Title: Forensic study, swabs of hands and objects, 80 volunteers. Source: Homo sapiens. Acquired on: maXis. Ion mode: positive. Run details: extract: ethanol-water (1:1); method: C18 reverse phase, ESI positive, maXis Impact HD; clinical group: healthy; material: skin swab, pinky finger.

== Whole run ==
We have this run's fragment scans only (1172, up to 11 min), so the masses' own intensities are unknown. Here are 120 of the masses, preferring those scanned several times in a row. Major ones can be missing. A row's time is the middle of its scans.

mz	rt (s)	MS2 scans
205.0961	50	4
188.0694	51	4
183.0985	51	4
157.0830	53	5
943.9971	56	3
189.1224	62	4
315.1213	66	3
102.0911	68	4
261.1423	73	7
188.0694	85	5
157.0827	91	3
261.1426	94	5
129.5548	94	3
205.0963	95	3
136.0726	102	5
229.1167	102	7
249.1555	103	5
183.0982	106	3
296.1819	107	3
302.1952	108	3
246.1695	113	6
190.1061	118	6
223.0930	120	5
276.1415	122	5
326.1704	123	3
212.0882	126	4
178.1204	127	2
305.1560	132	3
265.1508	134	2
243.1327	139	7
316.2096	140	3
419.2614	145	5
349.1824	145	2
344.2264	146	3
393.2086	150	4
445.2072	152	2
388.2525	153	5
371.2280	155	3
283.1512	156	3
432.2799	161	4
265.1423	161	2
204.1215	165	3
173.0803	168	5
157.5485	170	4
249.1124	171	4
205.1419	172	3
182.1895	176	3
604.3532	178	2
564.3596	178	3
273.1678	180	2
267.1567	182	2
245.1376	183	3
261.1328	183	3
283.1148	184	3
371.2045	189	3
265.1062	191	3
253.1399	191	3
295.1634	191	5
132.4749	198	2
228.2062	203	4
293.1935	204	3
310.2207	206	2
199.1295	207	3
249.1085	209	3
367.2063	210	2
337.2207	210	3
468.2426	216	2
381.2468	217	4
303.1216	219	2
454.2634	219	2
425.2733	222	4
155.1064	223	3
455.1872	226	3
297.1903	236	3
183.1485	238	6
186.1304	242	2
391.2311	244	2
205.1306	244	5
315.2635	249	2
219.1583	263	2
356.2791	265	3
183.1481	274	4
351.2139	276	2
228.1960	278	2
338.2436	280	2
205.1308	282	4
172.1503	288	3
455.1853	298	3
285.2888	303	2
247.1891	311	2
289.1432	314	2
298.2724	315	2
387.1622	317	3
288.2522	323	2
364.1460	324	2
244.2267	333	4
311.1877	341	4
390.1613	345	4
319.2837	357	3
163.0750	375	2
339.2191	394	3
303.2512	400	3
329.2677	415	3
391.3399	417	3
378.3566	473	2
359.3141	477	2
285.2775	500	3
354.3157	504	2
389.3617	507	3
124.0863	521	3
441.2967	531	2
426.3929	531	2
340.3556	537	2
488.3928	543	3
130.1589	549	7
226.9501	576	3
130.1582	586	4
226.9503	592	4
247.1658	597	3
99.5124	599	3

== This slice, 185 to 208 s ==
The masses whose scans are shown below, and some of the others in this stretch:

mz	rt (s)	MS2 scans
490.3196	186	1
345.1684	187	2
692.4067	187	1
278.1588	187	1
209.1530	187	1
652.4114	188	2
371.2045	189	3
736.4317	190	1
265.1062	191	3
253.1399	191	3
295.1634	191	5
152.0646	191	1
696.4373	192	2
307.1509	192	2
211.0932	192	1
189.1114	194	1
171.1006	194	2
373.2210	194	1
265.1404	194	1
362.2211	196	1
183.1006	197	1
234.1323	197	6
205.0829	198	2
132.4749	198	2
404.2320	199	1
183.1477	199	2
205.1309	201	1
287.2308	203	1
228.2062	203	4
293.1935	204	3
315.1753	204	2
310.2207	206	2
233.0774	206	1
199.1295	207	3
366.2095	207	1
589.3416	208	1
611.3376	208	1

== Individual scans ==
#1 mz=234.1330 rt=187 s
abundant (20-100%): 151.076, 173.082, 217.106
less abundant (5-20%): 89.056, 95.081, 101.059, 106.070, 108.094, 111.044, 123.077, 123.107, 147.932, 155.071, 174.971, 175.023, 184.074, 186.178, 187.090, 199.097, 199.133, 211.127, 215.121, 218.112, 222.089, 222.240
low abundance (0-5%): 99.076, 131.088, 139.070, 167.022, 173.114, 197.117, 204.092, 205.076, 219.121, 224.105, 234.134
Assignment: Ion formula C10H20NO5+; adduct and structure open. Confidence 0.97.
Peak assignments:
  101.059 C5H9O2+
  111.044 C6H7O2+
  151.076 C9H11O2+
  199.097 C10H15O4+
  217.106 C10H17O5+
  234.134 C10H20NO5+ precursor

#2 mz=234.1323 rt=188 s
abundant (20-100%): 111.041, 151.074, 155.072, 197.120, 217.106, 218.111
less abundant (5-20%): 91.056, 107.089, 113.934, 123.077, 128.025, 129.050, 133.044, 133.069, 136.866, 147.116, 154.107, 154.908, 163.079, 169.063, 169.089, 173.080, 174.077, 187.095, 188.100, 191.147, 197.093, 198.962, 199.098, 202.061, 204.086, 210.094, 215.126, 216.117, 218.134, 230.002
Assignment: Ion formula C10H20NO5+; adduct and structure open. Confidence 0.98.
Peak assignments:
  151.074 C9H11O2+
  173.080 C8H13O4+
  187.095 C9H15O4+
  204.086 C8H14NO5+
  217.106 C10H17O5+

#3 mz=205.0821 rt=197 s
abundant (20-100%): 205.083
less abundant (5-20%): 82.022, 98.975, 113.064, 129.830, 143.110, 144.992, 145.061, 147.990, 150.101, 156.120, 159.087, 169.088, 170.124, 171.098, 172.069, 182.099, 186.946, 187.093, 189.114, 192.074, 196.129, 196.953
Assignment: Ion formula C10H14NaO3+; adduct and structure open. Another ion of the same compound would help confirm this.

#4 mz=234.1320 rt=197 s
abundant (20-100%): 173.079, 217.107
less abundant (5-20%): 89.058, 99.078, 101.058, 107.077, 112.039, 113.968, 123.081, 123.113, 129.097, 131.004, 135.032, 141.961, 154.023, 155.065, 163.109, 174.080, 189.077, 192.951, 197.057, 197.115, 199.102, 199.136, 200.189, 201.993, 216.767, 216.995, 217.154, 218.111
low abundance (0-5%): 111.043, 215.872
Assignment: Ion formula C10H20NO5+; adduct and structure open. Confidence 0.98.
Peak assignments:
  111.043 C6H7O2+
  112.039 C5H6NO2+
  123.081 C8H11O+
  173.079 C8H13O4+
  217.107 C10H17O5+

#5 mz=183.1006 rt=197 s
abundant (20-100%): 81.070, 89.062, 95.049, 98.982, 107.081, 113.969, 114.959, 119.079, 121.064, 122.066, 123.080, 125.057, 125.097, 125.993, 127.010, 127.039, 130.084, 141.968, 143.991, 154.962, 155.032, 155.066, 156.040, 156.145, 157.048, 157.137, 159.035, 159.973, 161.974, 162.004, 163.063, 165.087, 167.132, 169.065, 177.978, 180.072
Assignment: Ion C10H15O3+, likely [M+H]+ of C10H14O3; structure open. Much of the strong signal is not assigned to this ion.

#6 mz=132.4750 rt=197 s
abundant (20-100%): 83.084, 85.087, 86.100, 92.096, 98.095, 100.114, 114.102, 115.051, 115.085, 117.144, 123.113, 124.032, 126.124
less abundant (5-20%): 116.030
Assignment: No confident formula. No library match.

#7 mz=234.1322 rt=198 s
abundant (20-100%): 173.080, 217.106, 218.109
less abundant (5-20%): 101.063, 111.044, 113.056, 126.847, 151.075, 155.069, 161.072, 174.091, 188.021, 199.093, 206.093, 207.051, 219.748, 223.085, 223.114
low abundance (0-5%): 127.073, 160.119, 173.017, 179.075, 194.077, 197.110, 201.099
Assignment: Ion formula C10H20NO5+; adduct and structure open. Confidence 0.99.
Peak assignments:
  111.044 C6H7O2+
  151.075 C9H11O2+
  155.069 C8H11O3+
  173.080 C8H13O4+
  217.106 C10H17O5+

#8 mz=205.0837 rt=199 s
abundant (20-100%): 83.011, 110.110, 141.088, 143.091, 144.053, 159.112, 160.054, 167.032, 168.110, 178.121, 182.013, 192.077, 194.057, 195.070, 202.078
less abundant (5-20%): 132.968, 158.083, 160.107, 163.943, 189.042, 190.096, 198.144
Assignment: Comes out with scan 5, and the two masses fit one molecule, C10H14O3, as [M+H]+ there and [M+Na]+ here. So this ion is probably C10H14NaO3+.

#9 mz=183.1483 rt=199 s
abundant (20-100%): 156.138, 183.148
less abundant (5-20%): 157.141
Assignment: Ion C10H19N2O+, likely [M+H]+ of C10H18N2O; structure open. This scan alone may not settle the call. Confidence 0.91.
Peak assignments:
  156.138 C9H18NO+
  183.148 C10H19N2O+ precursor

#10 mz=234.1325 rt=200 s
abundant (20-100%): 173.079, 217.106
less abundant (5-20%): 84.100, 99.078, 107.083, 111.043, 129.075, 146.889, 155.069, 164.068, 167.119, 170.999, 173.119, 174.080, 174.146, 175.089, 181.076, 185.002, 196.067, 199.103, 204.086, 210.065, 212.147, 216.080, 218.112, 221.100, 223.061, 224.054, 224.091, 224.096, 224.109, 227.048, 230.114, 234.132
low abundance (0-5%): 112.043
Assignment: Ion formula C10H20NO5+; adduct and structure open. Confidence 0.96.
Peak assignments:
  111.043 C6H7O2+
  204.086 C8H14NO5+
  217.106 C10H17O5+
  234.132 C10H20NO5+ precursor

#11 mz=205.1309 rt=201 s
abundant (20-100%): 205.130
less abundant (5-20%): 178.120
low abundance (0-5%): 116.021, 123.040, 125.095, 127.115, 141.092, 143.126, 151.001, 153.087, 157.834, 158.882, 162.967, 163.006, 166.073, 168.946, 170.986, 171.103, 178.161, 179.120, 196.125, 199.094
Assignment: Comes out with scan 9, and the two masses fit one molecule, C10H18N2O, as [M+H]+ there and [M+Na]+ here. So this ion is probably C10H18N2NaO+.
Peak assignments:
  125.095 C8H13O+
  178.120 C9H17NNaO+
  205.130 C10H18N2NaO+ precursor

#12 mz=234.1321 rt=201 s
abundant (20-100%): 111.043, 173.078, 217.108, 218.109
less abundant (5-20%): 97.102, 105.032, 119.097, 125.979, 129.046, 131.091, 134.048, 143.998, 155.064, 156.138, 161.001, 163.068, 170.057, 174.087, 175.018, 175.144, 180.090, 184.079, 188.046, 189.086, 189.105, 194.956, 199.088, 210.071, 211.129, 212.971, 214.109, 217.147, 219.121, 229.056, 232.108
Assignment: Ion formula probably C10H20NO5+.

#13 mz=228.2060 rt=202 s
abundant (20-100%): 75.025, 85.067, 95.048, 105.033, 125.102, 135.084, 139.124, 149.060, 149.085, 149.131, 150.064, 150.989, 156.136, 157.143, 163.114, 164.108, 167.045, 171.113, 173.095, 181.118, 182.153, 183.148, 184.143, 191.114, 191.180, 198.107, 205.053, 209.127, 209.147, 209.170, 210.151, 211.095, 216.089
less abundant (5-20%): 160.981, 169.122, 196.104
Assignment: Ion formula probably C12H26N3O+. This spectrum alone may not be enough to confirm it. Much of the strong signal is not assigned to this ion.

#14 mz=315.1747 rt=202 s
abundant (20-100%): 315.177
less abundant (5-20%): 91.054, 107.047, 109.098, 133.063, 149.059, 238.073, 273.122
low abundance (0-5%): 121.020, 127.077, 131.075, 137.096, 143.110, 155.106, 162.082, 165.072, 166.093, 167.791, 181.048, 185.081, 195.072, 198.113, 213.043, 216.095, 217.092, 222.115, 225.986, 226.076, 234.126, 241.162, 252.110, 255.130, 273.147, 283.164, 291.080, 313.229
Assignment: Fragments with one fitting formula: 91.054 C7H7+. Often a marker: 91.054 (benzyl or tropylium); isomers are possible. No confident formula. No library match.

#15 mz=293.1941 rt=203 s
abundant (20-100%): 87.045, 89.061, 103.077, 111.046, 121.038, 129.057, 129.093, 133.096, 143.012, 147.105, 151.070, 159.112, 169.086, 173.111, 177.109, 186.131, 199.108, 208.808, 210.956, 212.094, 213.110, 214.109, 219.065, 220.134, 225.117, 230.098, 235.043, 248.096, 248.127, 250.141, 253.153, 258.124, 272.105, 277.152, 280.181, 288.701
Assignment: Ion formula probably C14H29O6+. Another ion of the same compound would help confirm this. Much of the strong signal is not assigned to this ion.

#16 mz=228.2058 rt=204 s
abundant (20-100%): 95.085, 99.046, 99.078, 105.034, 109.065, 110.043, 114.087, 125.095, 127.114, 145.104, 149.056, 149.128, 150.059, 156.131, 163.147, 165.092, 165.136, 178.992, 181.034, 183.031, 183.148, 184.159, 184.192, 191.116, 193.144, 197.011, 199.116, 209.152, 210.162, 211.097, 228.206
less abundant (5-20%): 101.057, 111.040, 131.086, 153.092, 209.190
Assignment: Precursor loses C2H7N to 183.148. Fragments with one fitting formula: 95.085 C7H11+. No confident formula. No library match.

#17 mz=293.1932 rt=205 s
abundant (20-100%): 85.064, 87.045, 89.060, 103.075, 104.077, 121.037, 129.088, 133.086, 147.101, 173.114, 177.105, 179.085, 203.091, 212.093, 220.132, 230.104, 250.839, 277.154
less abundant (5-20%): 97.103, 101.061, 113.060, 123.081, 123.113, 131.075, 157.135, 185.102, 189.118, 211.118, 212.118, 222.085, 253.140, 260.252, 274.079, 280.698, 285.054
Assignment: Fragments with one fitting formula: 123.081 C8H11O+, 89.060 C4H9O2+. Often a marker: 89.060 (polyethylene glycol unit); isomers are possible. No confident formula. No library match.

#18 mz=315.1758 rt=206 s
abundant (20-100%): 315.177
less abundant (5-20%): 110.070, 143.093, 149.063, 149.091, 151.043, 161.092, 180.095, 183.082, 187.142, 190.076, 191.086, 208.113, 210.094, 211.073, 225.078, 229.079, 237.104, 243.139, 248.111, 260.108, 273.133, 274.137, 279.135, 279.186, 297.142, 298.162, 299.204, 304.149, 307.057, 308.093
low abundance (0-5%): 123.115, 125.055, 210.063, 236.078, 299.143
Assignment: Ion formula probably C14H28NaO6+. Another ion of the same compound would help confirm this.

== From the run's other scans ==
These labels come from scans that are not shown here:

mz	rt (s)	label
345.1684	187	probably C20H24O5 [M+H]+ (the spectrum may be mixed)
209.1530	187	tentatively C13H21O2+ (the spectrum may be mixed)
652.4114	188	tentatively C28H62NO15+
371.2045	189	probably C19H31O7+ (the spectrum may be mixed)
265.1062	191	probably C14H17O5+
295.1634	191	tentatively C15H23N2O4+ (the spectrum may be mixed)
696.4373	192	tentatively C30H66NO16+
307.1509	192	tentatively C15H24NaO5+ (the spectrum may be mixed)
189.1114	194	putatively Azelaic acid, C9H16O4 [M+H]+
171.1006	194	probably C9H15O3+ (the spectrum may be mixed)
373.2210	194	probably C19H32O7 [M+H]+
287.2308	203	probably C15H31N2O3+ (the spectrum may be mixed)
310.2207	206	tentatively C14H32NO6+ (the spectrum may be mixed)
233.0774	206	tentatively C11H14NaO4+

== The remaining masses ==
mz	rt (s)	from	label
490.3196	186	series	likely a PEG-type polymer or detergent, one of a series 44.026 Da apart in neutral mass
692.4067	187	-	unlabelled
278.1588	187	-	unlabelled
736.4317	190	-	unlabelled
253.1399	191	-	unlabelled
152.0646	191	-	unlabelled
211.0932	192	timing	probably [M+Na]+ of the molecule that gives 189.1114 (putatively Azelaic acid)
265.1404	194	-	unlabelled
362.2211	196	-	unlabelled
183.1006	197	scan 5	probably C10H14O3 [M+H]+ (the spectrum may be mixed)
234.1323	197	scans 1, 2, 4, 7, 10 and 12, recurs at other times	C10H20NO5+ (perhaps background, or a peak's tail)
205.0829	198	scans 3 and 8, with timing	probably [M+Na]+ of the molecule that gives 183.1006 (C10H14O3)
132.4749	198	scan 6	unlabelled
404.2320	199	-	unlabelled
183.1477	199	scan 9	probably C10H18N2O [M+H]+
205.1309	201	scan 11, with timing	probably [M+Na]+ of the molecule that gives 183.1477 (C10H18N2O)
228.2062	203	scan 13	tentatively C12H26N3O+ (the spectrum may be mixed)
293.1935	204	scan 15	tentatively C14H29O6+ (the spectrum may be mixed), in a PEG-type series, so probably a contaminant
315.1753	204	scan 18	tentatively C14H28NaO6+
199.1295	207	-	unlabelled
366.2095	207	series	likely a PEG-type polymer or detergent, one of a series 44.026 Da apart in neutral mass
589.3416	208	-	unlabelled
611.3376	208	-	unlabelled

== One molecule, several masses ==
- At 194 s, 2 masses probably come from one molecule, putatively Azelaic acid (C9H16O4): 189.1114 [M+H]+ and 211.0932 [M+Na]+.
- At 197 s, 2 masses probably come from one molecule, C10H14O3: 183.1006 [M+H]+ and 205.0829 [M+Na]+.
- At 199 s, 2 masses probably come from one molecule, C10H18N2O: 183.1477 [M+H]+ and 205.1309 [M+Na]+.